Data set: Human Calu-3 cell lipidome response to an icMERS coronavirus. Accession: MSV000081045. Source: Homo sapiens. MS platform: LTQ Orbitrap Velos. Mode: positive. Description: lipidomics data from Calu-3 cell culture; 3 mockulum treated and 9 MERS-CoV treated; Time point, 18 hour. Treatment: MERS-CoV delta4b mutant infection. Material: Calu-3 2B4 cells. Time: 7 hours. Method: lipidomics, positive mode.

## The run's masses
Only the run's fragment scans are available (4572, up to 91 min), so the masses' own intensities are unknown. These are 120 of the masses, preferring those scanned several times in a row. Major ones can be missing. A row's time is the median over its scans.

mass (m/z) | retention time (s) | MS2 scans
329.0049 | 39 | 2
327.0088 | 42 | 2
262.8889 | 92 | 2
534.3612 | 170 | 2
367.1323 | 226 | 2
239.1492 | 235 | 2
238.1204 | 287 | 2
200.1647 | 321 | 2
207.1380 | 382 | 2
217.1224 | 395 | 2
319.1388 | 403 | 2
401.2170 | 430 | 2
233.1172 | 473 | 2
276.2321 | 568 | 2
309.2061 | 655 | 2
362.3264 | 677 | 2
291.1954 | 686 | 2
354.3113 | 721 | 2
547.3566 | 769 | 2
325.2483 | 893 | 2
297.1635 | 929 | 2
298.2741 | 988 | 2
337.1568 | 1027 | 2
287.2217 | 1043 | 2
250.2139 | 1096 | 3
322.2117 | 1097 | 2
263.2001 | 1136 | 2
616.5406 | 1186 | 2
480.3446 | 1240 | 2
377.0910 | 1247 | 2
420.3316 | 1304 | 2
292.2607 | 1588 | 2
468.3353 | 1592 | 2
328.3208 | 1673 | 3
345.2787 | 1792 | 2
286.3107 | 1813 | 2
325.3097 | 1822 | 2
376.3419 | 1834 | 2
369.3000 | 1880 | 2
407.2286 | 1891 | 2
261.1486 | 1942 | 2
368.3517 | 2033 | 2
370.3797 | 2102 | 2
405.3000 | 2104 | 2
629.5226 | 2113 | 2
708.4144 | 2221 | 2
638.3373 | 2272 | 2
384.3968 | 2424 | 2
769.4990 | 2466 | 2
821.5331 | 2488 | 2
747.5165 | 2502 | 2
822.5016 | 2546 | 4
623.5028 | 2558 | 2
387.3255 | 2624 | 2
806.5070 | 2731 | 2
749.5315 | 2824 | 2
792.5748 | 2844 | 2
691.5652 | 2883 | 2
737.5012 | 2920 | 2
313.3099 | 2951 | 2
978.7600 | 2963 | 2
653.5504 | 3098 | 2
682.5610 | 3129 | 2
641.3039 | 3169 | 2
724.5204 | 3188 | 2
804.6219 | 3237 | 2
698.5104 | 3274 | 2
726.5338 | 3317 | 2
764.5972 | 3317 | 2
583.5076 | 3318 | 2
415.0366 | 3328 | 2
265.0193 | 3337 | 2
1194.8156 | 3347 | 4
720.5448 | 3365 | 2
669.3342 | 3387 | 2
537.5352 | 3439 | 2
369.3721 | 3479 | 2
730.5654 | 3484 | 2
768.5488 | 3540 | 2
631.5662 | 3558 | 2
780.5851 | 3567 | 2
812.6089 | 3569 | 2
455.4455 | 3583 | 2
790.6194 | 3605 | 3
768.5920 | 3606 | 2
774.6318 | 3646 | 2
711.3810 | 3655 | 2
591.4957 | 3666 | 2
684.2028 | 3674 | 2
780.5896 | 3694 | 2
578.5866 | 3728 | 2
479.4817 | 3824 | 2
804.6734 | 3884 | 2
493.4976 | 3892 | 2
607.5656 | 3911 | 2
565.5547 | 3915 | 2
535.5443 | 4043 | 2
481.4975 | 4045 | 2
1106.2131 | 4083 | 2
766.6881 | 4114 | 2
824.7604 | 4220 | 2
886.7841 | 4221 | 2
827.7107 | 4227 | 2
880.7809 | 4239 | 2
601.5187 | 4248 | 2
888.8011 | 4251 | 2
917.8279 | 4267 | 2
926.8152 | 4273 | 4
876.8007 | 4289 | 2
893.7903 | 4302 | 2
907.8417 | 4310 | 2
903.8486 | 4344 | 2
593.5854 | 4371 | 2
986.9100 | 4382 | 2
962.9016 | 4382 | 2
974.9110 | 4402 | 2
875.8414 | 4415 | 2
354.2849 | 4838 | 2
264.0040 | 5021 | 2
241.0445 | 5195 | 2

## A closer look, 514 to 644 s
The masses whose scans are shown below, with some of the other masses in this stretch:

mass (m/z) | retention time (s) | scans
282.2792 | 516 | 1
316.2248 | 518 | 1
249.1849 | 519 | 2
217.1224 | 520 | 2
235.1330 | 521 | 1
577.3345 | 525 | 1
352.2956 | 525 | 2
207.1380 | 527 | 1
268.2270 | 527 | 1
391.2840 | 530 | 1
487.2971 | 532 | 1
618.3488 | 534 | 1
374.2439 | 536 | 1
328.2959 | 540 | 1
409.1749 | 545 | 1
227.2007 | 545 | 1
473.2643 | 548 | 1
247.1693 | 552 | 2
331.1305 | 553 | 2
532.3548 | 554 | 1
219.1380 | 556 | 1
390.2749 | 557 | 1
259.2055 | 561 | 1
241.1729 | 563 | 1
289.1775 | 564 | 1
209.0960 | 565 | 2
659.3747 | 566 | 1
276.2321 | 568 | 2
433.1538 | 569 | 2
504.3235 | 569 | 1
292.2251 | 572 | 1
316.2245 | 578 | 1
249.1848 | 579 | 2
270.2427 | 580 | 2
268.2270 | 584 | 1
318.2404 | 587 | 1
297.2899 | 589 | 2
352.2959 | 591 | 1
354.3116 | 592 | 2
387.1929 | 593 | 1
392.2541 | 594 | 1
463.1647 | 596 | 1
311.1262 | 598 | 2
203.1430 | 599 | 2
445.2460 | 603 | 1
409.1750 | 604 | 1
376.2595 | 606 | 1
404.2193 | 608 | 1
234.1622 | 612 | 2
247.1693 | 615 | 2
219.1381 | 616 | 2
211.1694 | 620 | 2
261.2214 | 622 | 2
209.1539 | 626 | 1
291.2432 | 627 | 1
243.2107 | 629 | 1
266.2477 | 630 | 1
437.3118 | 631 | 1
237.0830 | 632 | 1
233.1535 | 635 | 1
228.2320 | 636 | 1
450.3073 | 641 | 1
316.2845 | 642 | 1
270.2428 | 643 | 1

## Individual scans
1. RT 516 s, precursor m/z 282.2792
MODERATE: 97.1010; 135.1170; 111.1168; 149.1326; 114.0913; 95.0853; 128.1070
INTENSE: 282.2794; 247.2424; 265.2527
A weak lead: FA 18:1 amide, C18H35NO, [M+H]+. (p = 0.61).
Assigned peaks:
  95.0853 = C7H11+
  97.1010 = C7H13+
  111.1168 = C8H15+
  114.0913 = C6H12NO+
  128.1070 = C7H14NO+
  135.1170 = C10H15+
  149.1326 = C11H17+
  247.2424 = C18H31+
  265.2527 = C18H33O+
  282.2794 = C18H36NO+ precursor

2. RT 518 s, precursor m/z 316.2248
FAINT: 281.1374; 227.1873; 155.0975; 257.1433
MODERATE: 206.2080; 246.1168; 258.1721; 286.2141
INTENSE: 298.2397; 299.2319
Ion formula probably C18H31NNaO2+. Another ion of the same compound would help confirm this.

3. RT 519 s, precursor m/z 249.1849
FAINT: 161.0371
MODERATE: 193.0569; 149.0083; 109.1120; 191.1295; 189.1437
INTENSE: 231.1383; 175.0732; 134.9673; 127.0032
Composition C16H25O2+; not identified further. A better scan would help confirm this. Much of the strong signal is not assigned to this ion.

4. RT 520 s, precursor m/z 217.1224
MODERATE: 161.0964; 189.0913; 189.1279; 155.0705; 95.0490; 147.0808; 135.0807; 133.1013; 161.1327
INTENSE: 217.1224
Composition C14H17O2+; not identified further. (p = 0.98).
Assigned peaks:
  95.0490 = C6H7O+
  133.1013 = C10H13+
  135.0807 = C9H11O+
  147.0808 = C10H11O+
  161.0964 = C11H13O+
  161.1327 = C12H17+
  189.0913 = C12H13O2+
  189.1279 = C13H17O+
  217.1224 = C14H17O2+ precursor

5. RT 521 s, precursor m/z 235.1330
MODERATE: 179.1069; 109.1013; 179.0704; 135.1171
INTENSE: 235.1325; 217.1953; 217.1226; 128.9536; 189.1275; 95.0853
Likely formula C14H18O3 ([M+H]+, ion C14H19O3+). (p = 0.88).
Assigned peaks:
  95.0853 = C7H11+
  109.1013 = C8H13+
  135.1171 = C10H15+
  179.0704 = C10H11O3+
  179.1069 = C11H15O2+
  189.1275 = C13H17O+
  217.1226 = C14H17O2+
  235.1325 = C14H19O3+ precursor

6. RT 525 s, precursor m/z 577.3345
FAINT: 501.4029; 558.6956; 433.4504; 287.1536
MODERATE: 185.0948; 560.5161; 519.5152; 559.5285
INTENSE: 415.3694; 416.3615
Composition C30H50NaO9+; not identified further. A better scan would help confirm this.

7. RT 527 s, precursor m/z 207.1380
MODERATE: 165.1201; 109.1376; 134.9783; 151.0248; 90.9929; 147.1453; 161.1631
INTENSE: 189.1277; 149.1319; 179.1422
Composition C13H19O2+; not identified further. (p = 0.98).
Structure candidates for C13H18O2 [M+H]+, most likely first:
  10beta-12,13-dinor-8-oxo-6-eremophilen-11-al, CC1CCCC2CC(=O)C(C=O)=CC12C (0.15)
  something else (0.85)
Assigned peaks:
  149.1319 = C11H17+
  179.1422 = C12H19O+
  189.1277 = C13H17O+

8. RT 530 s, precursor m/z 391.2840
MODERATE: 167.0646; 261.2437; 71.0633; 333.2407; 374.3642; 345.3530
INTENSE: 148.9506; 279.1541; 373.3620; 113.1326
Ion formula probably C24H39O4+. Much of the strong signal is not assigned to this ion.

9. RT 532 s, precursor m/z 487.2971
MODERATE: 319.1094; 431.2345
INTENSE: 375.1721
Tentatively CC(C)(C)c1cc2c(c(C(C)(C)C)c1)OP(=O)(O)Oc1c(cc(C(C)(C)C)cc1C(C)(C)C)C2 (C29H43O4P, [M+H]+). (p = 0.53). Likely class: Organic phosphoric acids and derivatives.
Structure candidates for C29H43O4P [M+H]+, most likely first:
  CC(C)(C)c1cc2c(c(C(C)(C)C)c1)OP(=O)(O)Oc1c(cc(C(C)(C)C)cc1C(C)(C)C)C2 (0.53)
  CC(C)(C)c1ccc2c(C(C)(C)C)c1Cc1c(C(C)(C)C)ccc(c1C(C)(C)C)OP(=O)(O)O2 (0.04)
  COP1(=O)Oc2c(cc(C(C)(C)C)cc2C(C)(C)C)-c2cc(C(C)(C)C)cc(C(C)(C)C)c2O1 (0.04)
  CC(C)(C)c1cc2c(c(C(C)(C)C)c1)Cc1c(cc(C(C)(C)C)cc1C(C)(C)C)OP(=O)(O)O2 (0.04)
  something else (0.35)
Assigned peaks:
  319.1094 = C17H20O4P+
  375.1721 = C21H28O4P+
  431.2345 = C25H36O4P+

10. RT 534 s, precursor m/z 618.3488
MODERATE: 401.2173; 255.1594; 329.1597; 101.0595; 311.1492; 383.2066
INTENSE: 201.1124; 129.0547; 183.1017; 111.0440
Tentatively (AA-BD)3 cyclic, O=C1CCCCC(=O)OCCCCOC(=O)CCCCC(=O)OCCCCOC(=O)CCCCC(=O)OCCCCO1 (C30H48O12, [M+NH4]+). (p = 0.67). Likely class: Carboxylic acids and derivatives.
Structure candidates for C30H48O12 [M+NH4]+, most likely first:
  (AA-BD)3 cyclic, O=C1CCCCC(=O)OCCCCOC(=O)CCCCC(=O)OCCCCOC(=O)CCCCC(=O)OCCCCO1 (0.67)
  something else (0.33)
Assigned peaks:
  101.0595 = C5H9O2+
  111.0440 = C6H7O2+
  129.0547 = C6H9O3+
  183.1017 = C10H15O3+
  201.1124 = C10H17O4+
  255.1594 = C14H23O4+
  311.1492 = C16H23O6+
  329.1597 = C16H25O7+
  383.2066 = C20H31O7+
  401.2173 = C20H33O8+

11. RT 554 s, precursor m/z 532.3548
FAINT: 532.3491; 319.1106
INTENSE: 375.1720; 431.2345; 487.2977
Candidate ion formulas, none certain: C31H51NO4P+ 0.83. Top candidate: [M+H]+ of C31H50NO4P. Under C31H51NO4P+: fragment formulas: 487.2977 C29H44O4P+, 431.2345 C25H36O4P+, 375.1720 C21H28O4P+. Precursor loses C2H7N to 487.2977.

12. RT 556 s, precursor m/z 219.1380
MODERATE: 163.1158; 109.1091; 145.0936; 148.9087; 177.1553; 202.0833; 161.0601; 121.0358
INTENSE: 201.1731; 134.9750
Composition C14H19O2+; not identified further. A better scan would help confirm this. Much of the strong signal is not assigned to this ion.

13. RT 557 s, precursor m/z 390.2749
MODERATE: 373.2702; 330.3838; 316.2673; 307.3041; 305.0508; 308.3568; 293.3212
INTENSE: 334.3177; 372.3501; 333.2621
Ion formula probably C22H36N3O3+. Another ion of the same compound would help confirm this.

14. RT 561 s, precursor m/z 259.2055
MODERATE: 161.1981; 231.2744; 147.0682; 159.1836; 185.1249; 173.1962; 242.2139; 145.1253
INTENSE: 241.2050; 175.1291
Ion formula probably C18H27O+. Another ion of the same compound would help confirm this. Much of the strong signal is not assigned to this ion.

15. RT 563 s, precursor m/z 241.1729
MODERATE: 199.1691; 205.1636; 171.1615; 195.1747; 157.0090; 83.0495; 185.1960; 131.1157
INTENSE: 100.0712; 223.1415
Composition C13H25N2S+; not identified further. A better scan would help confirm this. Much of the strong signal is not assigned to this ion.

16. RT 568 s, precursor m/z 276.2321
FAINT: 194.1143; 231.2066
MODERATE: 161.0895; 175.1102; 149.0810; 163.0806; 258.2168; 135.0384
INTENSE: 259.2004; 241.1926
Composition C18H30NO+; not identified further. A better scan would help confirm this. Much of the strong signal is not assigned to this ion.

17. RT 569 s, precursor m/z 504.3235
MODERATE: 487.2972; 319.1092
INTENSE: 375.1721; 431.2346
Ion formula probably C29H47NO4P+. (p = 0.59).
Structure candidates for C29H43O4P [M+NH4]+, most likely first:
  CC(C)(C)c1cc2c(c(C(C)(C)C)c1)OP(=O)(O)Oc1c(cc(C(C)(C)C)cc1C(C)(C)C)C2 (0.47)
  something else (0.53)
Assigned peaks:
  319.1092 = C17H20O4P+
  375.1721 = C21H28O4P+
  431.2346 = C25H36O4P+
  487.2972 = C29H44O4P+

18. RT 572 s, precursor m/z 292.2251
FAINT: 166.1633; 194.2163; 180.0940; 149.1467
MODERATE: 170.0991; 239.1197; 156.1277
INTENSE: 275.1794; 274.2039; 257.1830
Ion formula probably C16H31NNaO2+. Another ion of the same compound would help confirm this. Much of the strong signal is not assigned to this ion.

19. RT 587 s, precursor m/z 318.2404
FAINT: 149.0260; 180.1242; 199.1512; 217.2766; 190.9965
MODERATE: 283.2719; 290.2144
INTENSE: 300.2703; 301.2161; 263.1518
Composition C18H33NNaO2+; not identified further. Another ion of the same compound would help confirm this.

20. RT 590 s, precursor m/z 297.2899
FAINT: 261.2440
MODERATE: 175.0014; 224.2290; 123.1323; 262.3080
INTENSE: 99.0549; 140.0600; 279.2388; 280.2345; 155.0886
Ion formula probably C18H37N2O+. Much of the strong signal is not assigned to this ion.

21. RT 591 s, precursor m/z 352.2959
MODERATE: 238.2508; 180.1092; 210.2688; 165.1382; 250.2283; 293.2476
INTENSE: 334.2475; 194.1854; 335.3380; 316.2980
Ion formula probably C20H38N3O2+. A better scan would help confirm this.

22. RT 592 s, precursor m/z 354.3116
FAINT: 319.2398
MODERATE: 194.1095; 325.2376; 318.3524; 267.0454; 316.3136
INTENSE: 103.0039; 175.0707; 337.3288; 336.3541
Reads as siloxane background ion. A better scan would help confirm this. (p = 0.93)

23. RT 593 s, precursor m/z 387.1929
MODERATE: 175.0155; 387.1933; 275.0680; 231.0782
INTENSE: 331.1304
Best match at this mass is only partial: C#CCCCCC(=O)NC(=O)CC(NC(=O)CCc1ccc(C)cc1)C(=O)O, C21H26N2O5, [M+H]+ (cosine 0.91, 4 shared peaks). Candidate ion formulas, none certain: C19H32O6P+ 0.58; C24H28NaO3+ 0.09. Under C19H32O6P+: fragments: 331.1304 C15H24O6P+, 275.0680 C11H16O6P+, 231.0782 C10H16O4P+, 175.0155 C6H8O4P+. Precursor loses C4H8 to 331.1304.

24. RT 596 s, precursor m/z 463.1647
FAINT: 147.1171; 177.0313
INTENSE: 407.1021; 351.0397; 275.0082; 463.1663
Candidate ion formulas, none certain: C20H33O8P2+ 0.32. Precursor loses C4H8 to 407.1021.

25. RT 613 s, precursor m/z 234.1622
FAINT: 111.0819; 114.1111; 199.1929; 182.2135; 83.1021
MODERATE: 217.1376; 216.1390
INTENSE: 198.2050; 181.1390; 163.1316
Ion formula probably C12H25ClNO+. A better scan would help confirm this. Much of the strong signal is not assigned to this ion.

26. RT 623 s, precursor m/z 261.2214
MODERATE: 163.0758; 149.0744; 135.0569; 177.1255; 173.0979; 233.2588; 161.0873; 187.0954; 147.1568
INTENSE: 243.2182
Composition C18H29O+; not identified further. A better scan would help confirm this. Much of the strong signal is not assigned to this ion.

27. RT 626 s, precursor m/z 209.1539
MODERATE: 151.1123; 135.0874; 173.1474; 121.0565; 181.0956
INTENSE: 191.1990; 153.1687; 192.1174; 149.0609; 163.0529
Composition C13H21O2+; not identified further. A better scan would help confirm this. Much of the strong signal is not assigned to this ion.

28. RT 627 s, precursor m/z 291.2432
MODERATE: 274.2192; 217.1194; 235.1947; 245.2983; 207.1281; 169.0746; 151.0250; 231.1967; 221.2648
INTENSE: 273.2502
Ion formula probably C18H31N2O+. A better scan would help confirm this. Much of the strong signal is not assigned to this ion.

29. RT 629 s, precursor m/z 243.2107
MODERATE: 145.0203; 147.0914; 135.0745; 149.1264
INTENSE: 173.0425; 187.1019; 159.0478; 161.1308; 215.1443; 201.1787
Composition C18H27+; not identified further. A better scan would help confirm this. Much of the strong signal is not assigned to this ion.

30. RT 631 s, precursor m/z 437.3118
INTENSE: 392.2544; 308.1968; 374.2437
Ion formula probably C23H41N4O4+. (p = 0.54).
Assigned peaks:
  308.1968 = C16H26N3O3+
  374.2437 = C21H32N3O3+
  392.2544 = C21H34N3O4+

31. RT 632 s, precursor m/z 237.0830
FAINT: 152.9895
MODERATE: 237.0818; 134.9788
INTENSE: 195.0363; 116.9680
Reads as inorganic or metal-containing ion. (p = 0.93)

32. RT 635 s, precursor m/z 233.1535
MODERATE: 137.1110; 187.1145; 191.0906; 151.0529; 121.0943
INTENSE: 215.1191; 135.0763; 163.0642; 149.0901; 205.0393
Composition C15H21O2+; not identified further. A better scan would help confirm this. Much of the strong signal is not assigned to this ion.

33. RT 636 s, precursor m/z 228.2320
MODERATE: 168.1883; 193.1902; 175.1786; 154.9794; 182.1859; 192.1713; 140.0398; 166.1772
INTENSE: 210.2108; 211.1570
Ion formula probably C14H30NO+. Much of the strong signal is not assigned to this ion.

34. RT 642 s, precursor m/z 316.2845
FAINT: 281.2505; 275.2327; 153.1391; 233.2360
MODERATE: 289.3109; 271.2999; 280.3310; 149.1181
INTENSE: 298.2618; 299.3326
Ion formula probably C18H38NO3+. Much of the strong signal is not assigned to this ion.

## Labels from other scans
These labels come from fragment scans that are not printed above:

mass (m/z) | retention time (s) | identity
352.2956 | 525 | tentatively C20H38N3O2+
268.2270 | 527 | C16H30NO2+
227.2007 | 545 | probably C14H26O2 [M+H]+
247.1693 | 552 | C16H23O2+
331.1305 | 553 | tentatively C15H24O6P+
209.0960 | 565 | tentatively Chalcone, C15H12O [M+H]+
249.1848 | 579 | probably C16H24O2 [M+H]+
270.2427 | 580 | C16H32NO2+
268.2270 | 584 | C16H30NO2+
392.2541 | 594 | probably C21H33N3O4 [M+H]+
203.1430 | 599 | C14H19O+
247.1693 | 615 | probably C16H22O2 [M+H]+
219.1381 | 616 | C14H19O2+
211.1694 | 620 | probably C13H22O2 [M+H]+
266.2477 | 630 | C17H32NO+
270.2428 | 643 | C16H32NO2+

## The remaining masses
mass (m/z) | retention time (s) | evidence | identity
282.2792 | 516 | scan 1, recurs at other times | tentatively FA 18:1 amide, C18H35NO [M+H]+, usually a lab contaminant (perhaps background, or a peak's tail)
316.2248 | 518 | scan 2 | tentatively C18H31NNaO2+
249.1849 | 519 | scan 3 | probably C16H25O2+ (the spectrum may be mixed)
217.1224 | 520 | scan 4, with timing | probably [M+H-H2O]+ of the molecule that gives 235.1330 (C14H18O3)
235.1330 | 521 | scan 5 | probably C14H18O3 [M+H]+
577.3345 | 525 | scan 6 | probably C30H50NaO9+
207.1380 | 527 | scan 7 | C13H19O2+
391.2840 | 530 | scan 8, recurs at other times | tentatively C24H39O4+ (the spectrum may be mixed) (perhaps background, or a peak's tail)
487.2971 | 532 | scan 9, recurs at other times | tentatively CC(C)(C)c1cc2c(c(C(C)(C)C)c1)OP(=O)(O)Oc1c(cc(C(C)(C)C)cc1C(C)(C)C)C2, C29H43O4P [M+H]+, usually a lab contaminant (perhaps background, or a peak's tail)
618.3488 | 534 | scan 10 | tentatively (AA-BD)3 cyclic, C30H48O12 [M+NH4]+, usually a lab contaminant
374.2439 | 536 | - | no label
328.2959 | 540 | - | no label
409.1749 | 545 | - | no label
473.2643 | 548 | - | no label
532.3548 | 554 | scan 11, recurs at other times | no label (perhaps background, or a peak's tail)
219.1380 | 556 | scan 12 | probably C14H19O2+ (the spectrum may be mixed)
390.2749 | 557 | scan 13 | tentatively C22H36N3O3+
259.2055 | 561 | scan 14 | tentatively C18H27O+ (the spectrum may be mixed)
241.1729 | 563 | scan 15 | probably C13H25N2S+ (the spectrum may be mixed)
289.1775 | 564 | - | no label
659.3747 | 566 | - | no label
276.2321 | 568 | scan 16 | probably C18H30NO+ (the spectrum may be mixed)
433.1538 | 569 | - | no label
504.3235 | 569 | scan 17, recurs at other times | tentatively C29H47NO4P+ (perhaps background, or a peak's tail)
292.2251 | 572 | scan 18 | tentatively C16H31NNaO2+ (the spectrum may be mixed)
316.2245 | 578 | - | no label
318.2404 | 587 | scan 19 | probably C18H33NNaO2+
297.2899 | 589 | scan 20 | tentatively C18H37N2O+ (the spectrum may be mixed)
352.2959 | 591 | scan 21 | tentatively C20H38N3O2+
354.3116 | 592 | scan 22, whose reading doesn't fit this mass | no label
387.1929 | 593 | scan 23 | no label
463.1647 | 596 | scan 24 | no label
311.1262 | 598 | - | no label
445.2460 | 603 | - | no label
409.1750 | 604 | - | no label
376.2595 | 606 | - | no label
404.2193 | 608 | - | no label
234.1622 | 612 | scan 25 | tentatively C12H25ClNO+ (the spectrum may be mixed)
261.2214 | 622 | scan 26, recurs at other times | probably C18H29O+ (the spectrum may be mixed) (perhaps background, or a peak's tail)
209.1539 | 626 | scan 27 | probably C13H21O2+ (the spectrum may be mixed)
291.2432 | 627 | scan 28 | tentatively C18H31N2O+ (the spectrum may be mixed)
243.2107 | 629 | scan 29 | probably C18H27+ (the spectrum may be mixed)
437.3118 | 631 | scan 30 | tentatively C23H41N4O4+
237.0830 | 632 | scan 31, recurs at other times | probably an inorganic or metal-containing ion (perhaps background, or a peak's tail)
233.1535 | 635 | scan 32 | probably C15H21O2+ (the spectrum may be mixed)
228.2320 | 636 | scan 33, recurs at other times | tentatively C14H30NO+ (the spectrum may be mixed) (perhaps background, or a peak's tail)
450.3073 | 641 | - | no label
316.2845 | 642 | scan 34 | tentatively C18H38NO3+ (the spectrum may be mixed)

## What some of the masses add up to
- At 521 s, 2 masses probably come from one molecule, C14H18O3: 235.1330 [M+H]+ and 217.1224 [M+H-H2O]+.